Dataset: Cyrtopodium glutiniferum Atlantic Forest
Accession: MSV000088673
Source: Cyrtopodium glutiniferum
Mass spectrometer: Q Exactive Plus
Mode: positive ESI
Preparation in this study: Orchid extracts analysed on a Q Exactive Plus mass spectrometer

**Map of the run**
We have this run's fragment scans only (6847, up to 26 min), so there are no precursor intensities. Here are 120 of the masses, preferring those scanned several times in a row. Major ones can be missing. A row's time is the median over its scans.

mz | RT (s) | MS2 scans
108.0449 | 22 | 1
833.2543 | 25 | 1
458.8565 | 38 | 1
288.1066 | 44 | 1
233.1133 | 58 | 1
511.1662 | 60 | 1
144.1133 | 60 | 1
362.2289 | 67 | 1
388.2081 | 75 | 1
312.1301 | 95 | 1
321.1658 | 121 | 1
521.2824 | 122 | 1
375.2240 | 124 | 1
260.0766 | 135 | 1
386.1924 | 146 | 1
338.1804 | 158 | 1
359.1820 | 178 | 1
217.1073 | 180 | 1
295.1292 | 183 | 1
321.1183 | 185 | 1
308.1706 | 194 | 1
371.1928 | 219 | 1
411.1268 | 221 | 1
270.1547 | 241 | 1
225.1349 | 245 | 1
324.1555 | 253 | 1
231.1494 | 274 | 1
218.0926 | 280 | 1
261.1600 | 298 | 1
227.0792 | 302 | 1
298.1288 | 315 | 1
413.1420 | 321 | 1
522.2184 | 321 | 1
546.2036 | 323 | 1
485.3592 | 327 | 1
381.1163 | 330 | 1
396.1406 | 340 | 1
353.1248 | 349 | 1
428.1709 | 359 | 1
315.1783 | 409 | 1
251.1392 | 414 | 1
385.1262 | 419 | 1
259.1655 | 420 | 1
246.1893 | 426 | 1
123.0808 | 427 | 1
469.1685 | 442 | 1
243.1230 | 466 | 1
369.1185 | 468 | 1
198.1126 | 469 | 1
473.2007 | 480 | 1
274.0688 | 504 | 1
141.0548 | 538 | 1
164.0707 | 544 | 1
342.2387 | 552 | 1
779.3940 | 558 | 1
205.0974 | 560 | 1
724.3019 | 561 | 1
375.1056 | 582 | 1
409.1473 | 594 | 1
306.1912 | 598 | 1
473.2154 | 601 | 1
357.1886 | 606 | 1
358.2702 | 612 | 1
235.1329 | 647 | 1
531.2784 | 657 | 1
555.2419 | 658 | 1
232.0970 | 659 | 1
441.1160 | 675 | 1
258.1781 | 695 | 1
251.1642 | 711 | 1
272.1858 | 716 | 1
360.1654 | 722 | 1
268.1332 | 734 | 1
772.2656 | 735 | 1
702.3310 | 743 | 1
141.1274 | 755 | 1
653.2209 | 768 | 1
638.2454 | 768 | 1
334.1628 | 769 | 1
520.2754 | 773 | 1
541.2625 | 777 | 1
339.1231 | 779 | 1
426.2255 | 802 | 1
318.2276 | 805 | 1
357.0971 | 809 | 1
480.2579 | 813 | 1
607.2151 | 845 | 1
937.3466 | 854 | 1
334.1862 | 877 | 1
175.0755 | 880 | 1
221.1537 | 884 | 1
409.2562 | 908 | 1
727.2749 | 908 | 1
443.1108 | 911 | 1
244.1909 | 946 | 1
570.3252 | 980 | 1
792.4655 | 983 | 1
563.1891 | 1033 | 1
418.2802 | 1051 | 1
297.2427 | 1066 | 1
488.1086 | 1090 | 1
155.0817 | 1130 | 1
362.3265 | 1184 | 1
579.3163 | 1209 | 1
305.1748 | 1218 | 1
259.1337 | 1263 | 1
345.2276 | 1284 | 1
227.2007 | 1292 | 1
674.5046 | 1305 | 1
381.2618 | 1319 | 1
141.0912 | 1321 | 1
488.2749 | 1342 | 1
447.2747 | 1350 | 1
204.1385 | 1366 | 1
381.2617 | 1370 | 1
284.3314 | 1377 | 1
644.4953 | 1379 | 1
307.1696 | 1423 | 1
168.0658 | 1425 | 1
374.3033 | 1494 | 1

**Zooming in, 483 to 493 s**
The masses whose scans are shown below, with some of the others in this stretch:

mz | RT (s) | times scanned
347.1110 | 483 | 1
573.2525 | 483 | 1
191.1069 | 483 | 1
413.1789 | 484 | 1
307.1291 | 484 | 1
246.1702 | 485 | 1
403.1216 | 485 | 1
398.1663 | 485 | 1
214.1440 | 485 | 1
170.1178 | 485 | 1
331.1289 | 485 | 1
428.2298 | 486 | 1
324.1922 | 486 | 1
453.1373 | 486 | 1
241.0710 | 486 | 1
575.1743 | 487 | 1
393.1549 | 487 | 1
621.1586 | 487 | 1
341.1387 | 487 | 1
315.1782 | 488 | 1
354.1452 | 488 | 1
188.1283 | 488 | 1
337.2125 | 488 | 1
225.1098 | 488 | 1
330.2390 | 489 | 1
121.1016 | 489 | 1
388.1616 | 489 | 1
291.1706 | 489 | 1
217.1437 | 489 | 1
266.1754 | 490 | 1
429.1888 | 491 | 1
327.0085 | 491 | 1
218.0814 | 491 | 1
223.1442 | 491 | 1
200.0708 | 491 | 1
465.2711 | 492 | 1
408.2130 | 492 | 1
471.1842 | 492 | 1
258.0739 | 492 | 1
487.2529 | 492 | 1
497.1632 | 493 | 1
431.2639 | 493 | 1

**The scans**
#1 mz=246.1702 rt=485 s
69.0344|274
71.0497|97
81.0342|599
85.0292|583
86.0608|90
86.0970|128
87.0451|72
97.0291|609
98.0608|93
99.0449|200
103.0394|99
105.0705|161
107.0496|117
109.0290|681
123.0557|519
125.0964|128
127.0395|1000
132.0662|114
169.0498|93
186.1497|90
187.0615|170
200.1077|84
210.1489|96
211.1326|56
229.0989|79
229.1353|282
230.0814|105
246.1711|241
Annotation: Tentative composition C12H24NO4+. This spectrum alone may not be enough to confirm it.
Annotated peaks: 69.0344 C4H5O+ | 71.0497 C4H7O+ | 81.0342 C5H5O+ | 85.0292 C4H5O2+ | 86.0608 C4H8NO+ | 86.0970 C5H12N+ | 87.0451 C4H7O2+ | 97.0291 C5H5O2+ | 98.0608 C5H8NO+ | 99.0449 C5H7O2+ | 103.0394 C4H7O3+ | 105.0705 C8H9+ | 107.0496 C7H7O+ | 109.0290 C6H5O2+ | 125.0964 C8H13O+ | 127.0395 C6H7O3+ | 132.0662 C5H10NO3+ | 186.1497 C10H20NO2+ (C2H4O2 lost) | 210.1489 C12H20NO2+ (2 H2O lost) | 246.1711 precursor

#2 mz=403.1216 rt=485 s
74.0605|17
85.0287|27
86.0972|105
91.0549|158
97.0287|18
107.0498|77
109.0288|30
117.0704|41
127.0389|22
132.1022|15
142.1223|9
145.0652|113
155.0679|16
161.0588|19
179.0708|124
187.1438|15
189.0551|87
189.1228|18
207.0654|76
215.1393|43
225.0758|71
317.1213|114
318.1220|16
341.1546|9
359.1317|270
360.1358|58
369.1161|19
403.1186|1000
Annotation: Precursor loses CO2 to 359.1317, C3H2O3 to 317.1213. By mass alone: 145.0652 C10H9O+, 132.1022 C6H14NO2+, 117.0704 C9H9+, 109.0288 C6H5O2+, 107.0498 C7H7O+, 97.0287 C5H5O2+, 91.0549 C7H7+, 86.0972 C5H12N+, 85.0287 C4H5O2+, 74.0605 C3H8NO+. Often a marker: 91.0549 (benzyl or tropylium), 86.0972 (leucine or isoleucine immonium); isomers are possible. Formula: undetermined. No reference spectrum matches.

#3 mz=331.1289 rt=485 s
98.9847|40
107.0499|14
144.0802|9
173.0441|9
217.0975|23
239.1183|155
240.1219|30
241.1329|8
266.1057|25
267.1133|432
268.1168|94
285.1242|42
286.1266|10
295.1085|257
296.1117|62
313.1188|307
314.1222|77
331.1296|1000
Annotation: Tentative composition C17H19N2O5+. A better scan would help confirm this.
Annotated peaks: 217.0975 C12H13N2O2+ | 239.1183 C15H15N2O+ (C2H4O4 lost) | 267.1133 C16H15N2O2+ (CH2O2 + H2O lost) | 285.1242 C16H17N2O3+ (CH2O2 lost) | 295.1085 C17H15N2O3+ (2 H2O lost) | 313.1188 C17H17N2O4+ (H2O lost) | 331.1296 precursor

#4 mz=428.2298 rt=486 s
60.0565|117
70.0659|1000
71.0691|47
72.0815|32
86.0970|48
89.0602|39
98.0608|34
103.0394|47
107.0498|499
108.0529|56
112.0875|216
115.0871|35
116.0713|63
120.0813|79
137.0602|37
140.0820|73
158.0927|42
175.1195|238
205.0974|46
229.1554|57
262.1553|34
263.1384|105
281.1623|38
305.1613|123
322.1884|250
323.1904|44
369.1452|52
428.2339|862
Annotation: By mass alone: 140.0820 C6H10N3O+, 120.0813 C8H10N+, 116.0713 C5H10NO2+, 112.0875 C5H10N3+, 107.0498 C7H7O+. Formula: undetermined. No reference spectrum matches.

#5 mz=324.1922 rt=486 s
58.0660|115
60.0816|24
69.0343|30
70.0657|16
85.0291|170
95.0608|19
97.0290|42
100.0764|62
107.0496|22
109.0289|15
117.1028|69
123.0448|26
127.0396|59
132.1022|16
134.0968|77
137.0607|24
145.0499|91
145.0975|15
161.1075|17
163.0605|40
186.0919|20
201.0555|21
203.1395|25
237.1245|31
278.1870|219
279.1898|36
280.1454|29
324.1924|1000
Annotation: Precursor loses CH2O2 to 278.1870. By mass alone: 145.0975 C6H13N2O2+, 145.0499 C6H9O4+, 137.0607 C8H9O2+, 134.0968 C9H12N+, 132.1022 C6H14NO2+, 127.0396 C6H7O3+, 123.0448 C7H7O2+, 117.1028 C5H13N2O+, 109.0289 C6H5O2+, 107.0496 C7H7O+, 100.0764 C5H10NO+, 97.0290 C5H5O2+, 95.0608 C5H7N2+, 85.0291 C4H5O2+, 70.0657 C4H8N+. Often a marker: 85.0291 (the acylcarnitine marker); isomers are possible. Formula: undetermined. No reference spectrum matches.

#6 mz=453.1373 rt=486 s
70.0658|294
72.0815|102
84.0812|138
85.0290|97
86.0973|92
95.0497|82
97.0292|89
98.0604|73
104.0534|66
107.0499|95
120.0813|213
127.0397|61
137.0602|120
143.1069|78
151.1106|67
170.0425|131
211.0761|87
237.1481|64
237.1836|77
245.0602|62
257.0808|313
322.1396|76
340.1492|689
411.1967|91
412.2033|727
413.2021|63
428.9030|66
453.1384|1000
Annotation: By mass alone: 143.1069 C8H15O2+, 127.0397 C6H7O3+, 120.0813 C8H10N+, 107.0499 C7H7O+, 98.0604 C5H8NO+, 97.0292 C5H5O2+, 95.0497 C6H7O+, 86.0973 C5H12N+, 85.0290 C4H5O2+, 84.0812 C5H10N+, 72.0815 C4H10N+, 70.0658 C4H8N+. Often a marker: 120.0813 (phenylalanine immonium), 84.0812 (lysine or pipecolate immonium), 70.0658 (proline immonium); isomers are possible. Formula: undetermined. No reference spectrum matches.

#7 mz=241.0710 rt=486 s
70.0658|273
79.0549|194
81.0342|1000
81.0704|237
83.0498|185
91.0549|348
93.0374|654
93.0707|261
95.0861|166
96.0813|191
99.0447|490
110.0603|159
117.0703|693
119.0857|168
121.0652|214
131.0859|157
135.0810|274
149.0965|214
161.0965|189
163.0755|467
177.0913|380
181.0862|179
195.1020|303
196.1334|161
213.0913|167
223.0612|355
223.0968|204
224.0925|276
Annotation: Precursor loses H2O to 223.0612. By mass alone: 135.0810 C9H11O+, 121.0652 C8H9O+, 110.0603 C6H8NO+, 99.0447 C5H7O2+, 95.0861 C7H11+, 93.0707 C7H9+, 91.0549 C7H7+, 83.0498 C5H7O+, 81.0704 C6H9+, 81.0342 C5H5O+, 79.0549 C6H7+, 70.0658 C4H8N+. Often a marker: 91.0549 (benzyl or tropylium), 70.0658 (proline immonium); isomers are possible. Formula: undetermined. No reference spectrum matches.

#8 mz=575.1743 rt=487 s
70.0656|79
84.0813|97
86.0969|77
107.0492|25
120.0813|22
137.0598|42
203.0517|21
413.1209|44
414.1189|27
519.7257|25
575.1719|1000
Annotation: By mass alone: 120.0813 C8H10N+, 107.0492 C7H7O+, 86.0969 C5H12N+, 84.0813 C5H10N+, 70.0656 C4H8N+. Often a marker: 120.0813 (phenylalanine immonium), 86.0969 (leucine or isoleucine immonium), 84.0813 (lysine or pipecolate immonium); isomers are possible. Formula: undetermined. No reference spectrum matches.

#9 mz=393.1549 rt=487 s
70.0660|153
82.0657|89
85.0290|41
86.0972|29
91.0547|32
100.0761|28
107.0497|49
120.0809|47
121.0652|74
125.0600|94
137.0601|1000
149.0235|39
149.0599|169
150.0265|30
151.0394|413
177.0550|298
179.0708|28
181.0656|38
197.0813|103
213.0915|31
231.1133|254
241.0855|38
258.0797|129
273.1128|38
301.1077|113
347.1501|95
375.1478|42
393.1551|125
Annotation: By mass alone: 125.0600 C7H9O2+, 121.0652 C8H9O+, 82.0657 C5H8N+. Formula: undetermined. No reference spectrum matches.

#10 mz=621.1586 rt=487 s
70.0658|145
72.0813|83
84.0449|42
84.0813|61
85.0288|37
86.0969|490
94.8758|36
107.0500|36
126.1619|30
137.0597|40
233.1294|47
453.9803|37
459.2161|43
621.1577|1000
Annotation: By mass alone: 107.0500 C7H7O+, 86.0969 C5H12N+, 85.0288 C4H5O2+, 84.0813 C5H10N+, 84.0449 C4H6NO+, 72.0813 C4H10N+, 70.0658 C4H8N+. Often a marker: 86.0969 (leucine or isoleucine immonium), 70.0658 (proline immonium); isomers are possible. Formula: undetermined. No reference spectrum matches.

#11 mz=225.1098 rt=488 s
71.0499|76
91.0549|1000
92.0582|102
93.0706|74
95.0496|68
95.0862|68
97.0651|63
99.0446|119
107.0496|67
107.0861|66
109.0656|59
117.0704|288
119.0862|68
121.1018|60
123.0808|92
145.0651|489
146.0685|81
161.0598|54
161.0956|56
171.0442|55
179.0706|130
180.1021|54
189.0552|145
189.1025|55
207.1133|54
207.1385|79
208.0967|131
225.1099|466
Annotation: Ion C10H18NaO4+, likely [M+Na]+ of C10H18O4; structure open.
Annotated peaks: 71.0499 C4H7O+ | 91.0549 C7H7+ | 93.0706 C7H9+ | 95.0496 C6H7O+ | 95.0862 C7H11+ | 97.0651 C6H9O+ | 99.0446 C5H7O2+ | 107.0496 C7H7O+ | 107.0861 C8H11+ | 109.0656 C7H9O+ | 117.0704 C9H9+ | 119.0862 C9H11+ | 121.1018 C9H13+ | 123.0808 C8H11O+ | 225.1099 precursor

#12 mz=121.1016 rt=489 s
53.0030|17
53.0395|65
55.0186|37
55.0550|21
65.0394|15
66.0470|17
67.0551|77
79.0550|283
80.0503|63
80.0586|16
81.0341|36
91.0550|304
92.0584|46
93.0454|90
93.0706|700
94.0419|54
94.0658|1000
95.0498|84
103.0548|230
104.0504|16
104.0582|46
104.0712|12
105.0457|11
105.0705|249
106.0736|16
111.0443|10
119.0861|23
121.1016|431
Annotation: The ion is C9H13+. May be an in-source fragment.
Annotated peaks: 53.0395 C4H5+ (C5H8 lost) | 67.0551 C5H7+ (C4H6 lost) | 79.0550 C6H7+ (C3H6 lost) | 91.0550 C7H7+ (C2H6 lost) | 93.0706 C7H9+ (C2H4 lost) | 105.0705 C8H9+ (CH4 lost) | 121.1016 precursor

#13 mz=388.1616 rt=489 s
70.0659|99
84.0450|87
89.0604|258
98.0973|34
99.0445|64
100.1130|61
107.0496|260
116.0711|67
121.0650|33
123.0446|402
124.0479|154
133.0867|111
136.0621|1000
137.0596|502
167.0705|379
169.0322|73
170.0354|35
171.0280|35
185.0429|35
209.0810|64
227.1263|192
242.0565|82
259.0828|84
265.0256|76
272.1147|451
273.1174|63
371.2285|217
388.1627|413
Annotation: By mass alone: 136.0621 C5H6N5+, 133.0867 C6H13O3+, 123.0446 C7H7O2+, 116.0711 C5H10NO2+, 107.0496 C7H7O+, 100.1130 C6H14N+, 99.0445 C5H7O2+, 89.0604 C4H9O2+, 84.0450 C4H6NO+. Often a marker: 136.0621 (protonated adenine), 89.0604 (polyethylene glycol unit); isomers are possible. Formula: undetermined. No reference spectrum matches.

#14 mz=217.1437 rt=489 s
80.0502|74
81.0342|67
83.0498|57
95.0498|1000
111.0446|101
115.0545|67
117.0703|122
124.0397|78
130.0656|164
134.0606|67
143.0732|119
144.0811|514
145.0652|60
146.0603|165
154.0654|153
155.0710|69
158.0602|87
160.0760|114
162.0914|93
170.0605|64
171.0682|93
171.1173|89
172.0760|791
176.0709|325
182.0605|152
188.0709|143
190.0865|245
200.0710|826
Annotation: Tentative composition C11H21O4+. Much of the strong signal is not assigned to this ion.

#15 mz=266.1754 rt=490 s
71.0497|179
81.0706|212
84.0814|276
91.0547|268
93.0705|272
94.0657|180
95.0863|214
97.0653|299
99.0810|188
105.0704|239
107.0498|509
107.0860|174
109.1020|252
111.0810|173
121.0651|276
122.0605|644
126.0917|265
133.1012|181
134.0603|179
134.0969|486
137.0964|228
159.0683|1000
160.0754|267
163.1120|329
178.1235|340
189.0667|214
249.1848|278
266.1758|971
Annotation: Tentative composition C15H24NO3+.
Annotated peaks: 71.0497 C4H7O+ | 81.0706 C6H9+ | 91.0547 C7H7+ | 93.0705 C7H9+ | 95.0863 C7H11+ | 97.0653 C6H9O+ | 99.0810 C6H11O+ | 105.0704 C8H9+ | 107.0498 C7H7O+ | 107.0860 C8H11+ | 109.1020 C8H13+ | 111.0810 C7H11O+ | 121.0651 C8H9O+ | 133.1012 C10H13+ | 137.0964 C9H13O+ | 163.1120 C11H15O+ | 178.1235 C11H16NO+ (C4H8O2 lost) | 266.1758 precursor

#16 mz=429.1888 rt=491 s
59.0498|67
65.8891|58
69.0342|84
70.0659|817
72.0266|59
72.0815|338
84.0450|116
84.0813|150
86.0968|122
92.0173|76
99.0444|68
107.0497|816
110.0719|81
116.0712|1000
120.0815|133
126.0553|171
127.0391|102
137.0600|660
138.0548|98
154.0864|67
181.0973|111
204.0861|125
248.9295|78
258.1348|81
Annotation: By mass alone: 127.0391 C6H7O3+, 126.0553 C6H8NO2+, 120.0815 C8H10N+, 116.0712 C5H10NO2+, 110.0719 C5H8N3+, 107.0497 C7H7O+, 99.0444 C5H7O2+, 86.0968 C5H12N+, 84.0813 C5H10N+, 84.0450 C4H6NO+, 72.0815 C4H10N+, 69.0342 C4H5O+, 59.0498 C3H7O+. Often a marker: 84.0813 (lysine or pipecolate immonium); isomers are possible. Formula: undetermined. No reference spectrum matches.

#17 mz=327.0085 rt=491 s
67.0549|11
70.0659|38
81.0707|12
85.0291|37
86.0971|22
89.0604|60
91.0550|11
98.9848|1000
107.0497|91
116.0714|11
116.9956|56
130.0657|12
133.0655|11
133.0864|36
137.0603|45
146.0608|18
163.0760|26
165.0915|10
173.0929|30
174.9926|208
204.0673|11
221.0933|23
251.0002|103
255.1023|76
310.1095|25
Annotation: Tentative composition C9H19Cl3O4P+.

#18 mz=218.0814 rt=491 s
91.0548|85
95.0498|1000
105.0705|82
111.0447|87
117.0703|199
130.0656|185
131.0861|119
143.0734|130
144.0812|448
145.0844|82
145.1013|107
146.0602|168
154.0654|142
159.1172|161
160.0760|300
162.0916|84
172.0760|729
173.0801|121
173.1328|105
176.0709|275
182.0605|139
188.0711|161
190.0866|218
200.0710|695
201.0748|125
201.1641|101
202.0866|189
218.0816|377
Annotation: The ion is C12H12NO3+.
Annotated peaks: 91.0548 C7H7+ | 95.0498 C6H7O+ | 105.0705 C8H9+ | 111.0447 C6H7O2+ | 117.0703 C9H9+ | 130.0656 C9H8N+ (C3H4O3 lost) | 131.0861 C10H11+ (C2HNO3 lost) | 143.0734 C10H9N+• | 144.0812 C10H10N+ (C2H2O3 lost) | 146.0602 C9H8NO+ (C3H4O2 lost) | 154.0654 C11H8N+ (CH2O2 + H2O lost) | 160.0760 C10H10NO+ (C2H2O2 lost) | 162.0916 C10H12NO+ (C2O2 lost) | 172.0760 C11H10NO+ (CH2O2 lost) | 176.0709 C10H10NO2+ (C2H2O lost) | 182.0605 C12H8NO+ (2 H2O lost) | 188.0711 C11H10NO2+ (CH2O lost) | 190.0866 C11H12NO2+ (CO lost) | 200.0710 C12H10NO2+ (H2O lost) | 218.0816 precursor

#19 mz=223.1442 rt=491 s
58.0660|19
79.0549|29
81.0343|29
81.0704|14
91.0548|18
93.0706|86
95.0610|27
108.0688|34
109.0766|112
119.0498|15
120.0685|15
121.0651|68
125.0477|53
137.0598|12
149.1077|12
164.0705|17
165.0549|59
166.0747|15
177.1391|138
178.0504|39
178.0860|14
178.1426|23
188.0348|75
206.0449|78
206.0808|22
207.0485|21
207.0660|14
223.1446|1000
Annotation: The ion is C12H19N2O2+.
Annotated peaks: 58.0660 C3H8N+ | 79.0549 C6H7+ | 81.0343 C5H5O+ | 81.0704 C6H9+ | 91.0548 C7H7+ | 93.0706 C7H9+ | 95.0610 C5H7N2+ | 108.0688 C6H8N2+• | 109.0766 C6H9N2+ | 119.0498 C8H7O+ | 120.0685 C7H8N2+• | 121.0651 C8H9O+ | 125.0477 C6H7NO2+• | 137.0598 C8H9O2+ (C4H10N2 lost) | 149.1077 C9H13N2+ (C3H6O2 lost) | 164.0705 C9H10NO2+ (C3H9N lost) | 166.0747 C8H10N2O2+• | 177.1391 C11H17N2+ (CH2O2 lost) | 223.1446 precursor

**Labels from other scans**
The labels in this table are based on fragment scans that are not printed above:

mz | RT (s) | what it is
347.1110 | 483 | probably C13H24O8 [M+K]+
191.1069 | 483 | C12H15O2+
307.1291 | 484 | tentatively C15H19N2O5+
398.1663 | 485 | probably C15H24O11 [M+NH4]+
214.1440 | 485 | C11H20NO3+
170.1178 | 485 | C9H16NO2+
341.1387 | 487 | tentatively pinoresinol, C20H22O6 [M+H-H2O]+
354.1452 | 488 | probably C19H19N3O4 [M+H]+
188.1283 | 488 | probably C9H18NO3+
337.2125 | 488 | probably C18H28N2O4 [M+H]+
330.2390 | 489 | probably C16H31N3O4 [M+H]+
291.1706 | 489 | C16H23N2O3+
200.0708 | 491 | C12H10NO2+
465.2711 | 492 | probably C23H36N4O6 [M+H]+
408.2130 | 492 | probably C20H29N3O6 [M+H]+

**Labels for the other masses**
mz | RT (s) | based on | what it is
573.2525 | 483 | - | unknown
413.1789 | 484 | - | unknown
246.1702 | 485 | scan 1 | tentatively C12H24NO4+
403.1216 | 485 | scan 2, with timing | probably [M+Na]+ of the molecule that gives 398.1663 (C15H24O11)
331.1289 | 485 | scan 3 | tentatively C17H19N2O5+
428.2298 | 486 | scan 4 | unknown
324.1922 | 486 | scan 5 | unknown
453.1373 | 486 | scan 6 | unknown
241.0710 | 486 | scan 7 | unknown
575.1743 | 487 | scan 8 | unknown
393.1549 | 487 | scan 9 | unknown
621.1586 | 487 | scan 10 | unknown
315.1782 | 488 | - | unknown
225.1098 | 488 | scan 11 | probably C10H18O4 [M+Na]+
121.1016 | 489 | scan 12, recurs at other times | C9H13+ (perhaps background, or a peak's tail)
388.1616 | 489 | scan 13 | unknown
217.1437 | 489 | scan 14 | tentatively C11H21O4+ (the spectrum may be mixed)
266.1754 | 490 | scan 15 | tentatively C15H24NO3+
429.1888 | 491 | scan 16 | unknown
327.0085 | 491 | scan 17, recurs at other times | tentatively C9H19Cl3O4P+ (perhaps background, or a peak's tail)
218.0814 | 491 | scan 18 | C12H12NO3+
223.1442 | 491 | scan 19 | C12H19N2O2+
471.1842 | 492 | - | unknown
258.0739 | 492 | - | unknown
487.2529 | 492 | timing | probably [M+Na]+ of the molecule that gives 465.2711 (C23H36N4O6)
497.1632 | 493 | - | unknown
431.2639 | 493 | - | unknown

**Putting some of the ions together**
- At 485 s, 2 masses probably come from one molecule, C15H24O11: 398.1663 [M+NH4]+ and 403.1216 [M+Na]+.
- At 492 s, 2 masses probably come from one molecule, C23H36N4O6: 465.2711 [M+H]+ and 487.2529 [M+Na]+.